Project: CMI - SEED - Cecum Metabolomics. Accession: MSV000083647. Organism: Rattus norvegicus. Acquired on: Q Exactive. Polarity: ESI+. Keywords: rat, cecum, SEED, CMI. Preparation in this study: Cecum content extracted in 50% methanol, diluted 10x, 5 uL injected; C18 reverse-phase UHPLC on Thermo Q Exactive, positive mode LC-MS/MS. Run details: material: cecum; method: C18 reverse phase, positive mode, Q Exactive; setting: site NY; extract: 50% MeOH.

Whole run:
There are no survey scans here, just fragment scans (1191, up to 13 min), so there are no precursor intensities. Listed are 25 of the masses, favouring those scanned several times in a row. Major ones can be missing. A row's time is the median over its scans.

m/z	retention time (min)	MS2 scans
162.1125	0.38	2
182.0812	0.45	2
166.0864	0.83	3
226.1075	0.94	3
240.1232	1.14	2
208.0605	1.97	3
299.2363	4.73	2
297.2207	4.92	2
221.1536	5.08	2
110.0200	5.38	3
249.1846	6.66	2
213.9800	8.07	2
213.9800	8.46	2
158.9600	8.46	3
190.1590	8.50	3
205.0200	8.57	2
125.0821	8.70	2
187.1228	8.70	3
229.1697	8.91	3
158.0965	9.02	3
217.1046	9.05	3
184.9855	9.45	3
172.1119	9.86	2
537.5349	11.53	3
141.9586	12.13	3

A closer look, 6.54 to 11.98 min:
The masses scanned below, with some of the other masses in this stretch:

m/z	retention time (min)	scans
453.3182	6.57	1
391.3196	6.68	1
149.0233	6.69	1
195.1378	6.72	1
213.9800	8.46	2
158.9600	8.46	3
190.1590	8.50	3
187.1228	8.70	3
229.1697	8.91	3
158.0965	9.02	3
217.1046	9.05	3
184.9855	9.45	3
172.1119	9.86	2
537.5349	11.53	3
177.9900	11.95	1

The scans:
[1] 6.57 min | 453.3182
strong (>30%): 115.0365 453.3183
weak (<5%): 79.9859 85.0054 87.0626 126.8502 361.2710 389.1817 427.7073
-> Likely formula C24H46O6 ([M+Na]+, ion C24H46NaO6+). Confidence 0.70.
Structure candidates for C24H46O6 [M+Na]+, most likely first:
  Sorbitan stearate, CCCCCCCCCCCCCCCCCC(=O)OCC(O)C1OCC(O)C1O, p=33%
  none of these, p=67%
Annotated peaks:
  453.3183: C24H46NaO6+ (precursor)
  361.2710: C21H38NaO3+ loss of C3H8O3
  115.0365: C3H8NaO3+

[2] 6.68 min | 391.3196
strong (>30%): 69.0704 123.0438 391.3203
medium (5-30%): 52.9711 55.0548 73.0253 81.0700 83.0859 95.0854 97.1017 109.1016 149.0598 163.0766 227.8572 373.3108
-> Likely formula C25H42O3 ([M+H]+, ion C25H43O3+). Confidence 0.72.
Structure candidates for C25H42O3 [M+H]+, most likely first:
  OCCCCCCCCC=CCCCCCCCCCc1cc(O)cc(O)c1 (in silico), p=6%
  CC(=O)CCCCCCCCCCCCCCCCCc1cc(O)cc(O)c1 (in silico), p=4%
  none of these, p=90%
Annotated peaks:
  391.3203: C25H43O3+ (precursor)
  373.3108: C25H41O2+ loss of H2O
  149.0598: C9H9O2+
  123.0438: C7H7O2+
  109.1016: C8H13+
  97.1017: C7H13+
  95.0854: C7H11+
  83.0859: C6H11+
  81.0700: C6H9+
  69.0704: C5H9+
  55.0548: C4H7+

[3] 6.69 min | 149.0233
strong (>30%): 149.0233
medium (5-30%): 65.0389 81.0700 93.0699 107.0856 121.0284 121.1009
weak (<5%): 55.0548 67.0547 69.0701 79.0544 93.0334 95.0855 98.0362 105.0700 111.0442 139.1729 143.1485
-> The ion is C8H5O3+.

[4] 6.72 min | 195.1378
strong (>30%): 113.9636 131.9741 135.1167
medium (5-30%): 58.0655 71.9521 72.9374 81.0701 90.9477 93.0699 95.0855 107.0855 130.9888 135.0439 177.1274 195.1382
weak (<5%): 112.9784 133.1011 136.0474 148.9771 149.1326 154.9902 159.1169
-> Likely formula C12H18O2 ([M+H]+, ion C12H19O2+). Some main peaks are unassigned, so the spectrum may be mixed.

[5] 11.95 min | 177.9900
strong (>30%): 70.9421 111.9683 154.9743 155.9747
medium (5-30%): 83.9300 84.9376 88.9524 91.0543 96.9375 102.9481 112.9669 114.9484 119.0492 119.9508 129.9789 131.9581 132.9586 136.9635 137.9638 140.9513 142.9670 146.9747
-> Reads as inorganic or metal-containing ion. Confidence 0.80.

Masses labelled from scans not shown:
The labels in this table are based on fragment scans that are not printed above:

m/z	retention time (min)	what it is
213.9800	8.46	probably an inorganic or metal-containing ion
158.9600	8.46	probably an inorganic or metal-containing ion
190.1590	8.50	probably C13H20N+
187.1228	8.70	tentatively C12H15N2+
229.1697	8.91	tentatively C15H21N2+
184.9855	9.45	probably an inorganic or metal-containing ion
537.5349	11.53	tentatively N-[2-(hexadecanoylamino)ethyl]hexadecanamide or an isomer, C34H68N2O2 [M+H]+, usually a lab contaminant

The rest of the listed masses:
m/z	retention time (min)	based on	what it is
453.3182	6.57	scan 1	probably C24H46O6 [M+Na]+
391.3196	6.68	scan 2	probably C25H42O3 [M+H]+
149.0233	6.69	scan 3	probably C8H5O3+
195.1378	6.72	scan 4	probably C12H18O2 [M+H]+ (the spectrum may be mixed)
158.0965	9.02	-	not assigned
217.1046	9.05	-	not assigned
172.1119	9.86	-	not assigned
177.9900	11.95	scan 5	probably an inorganic or metal-containing ion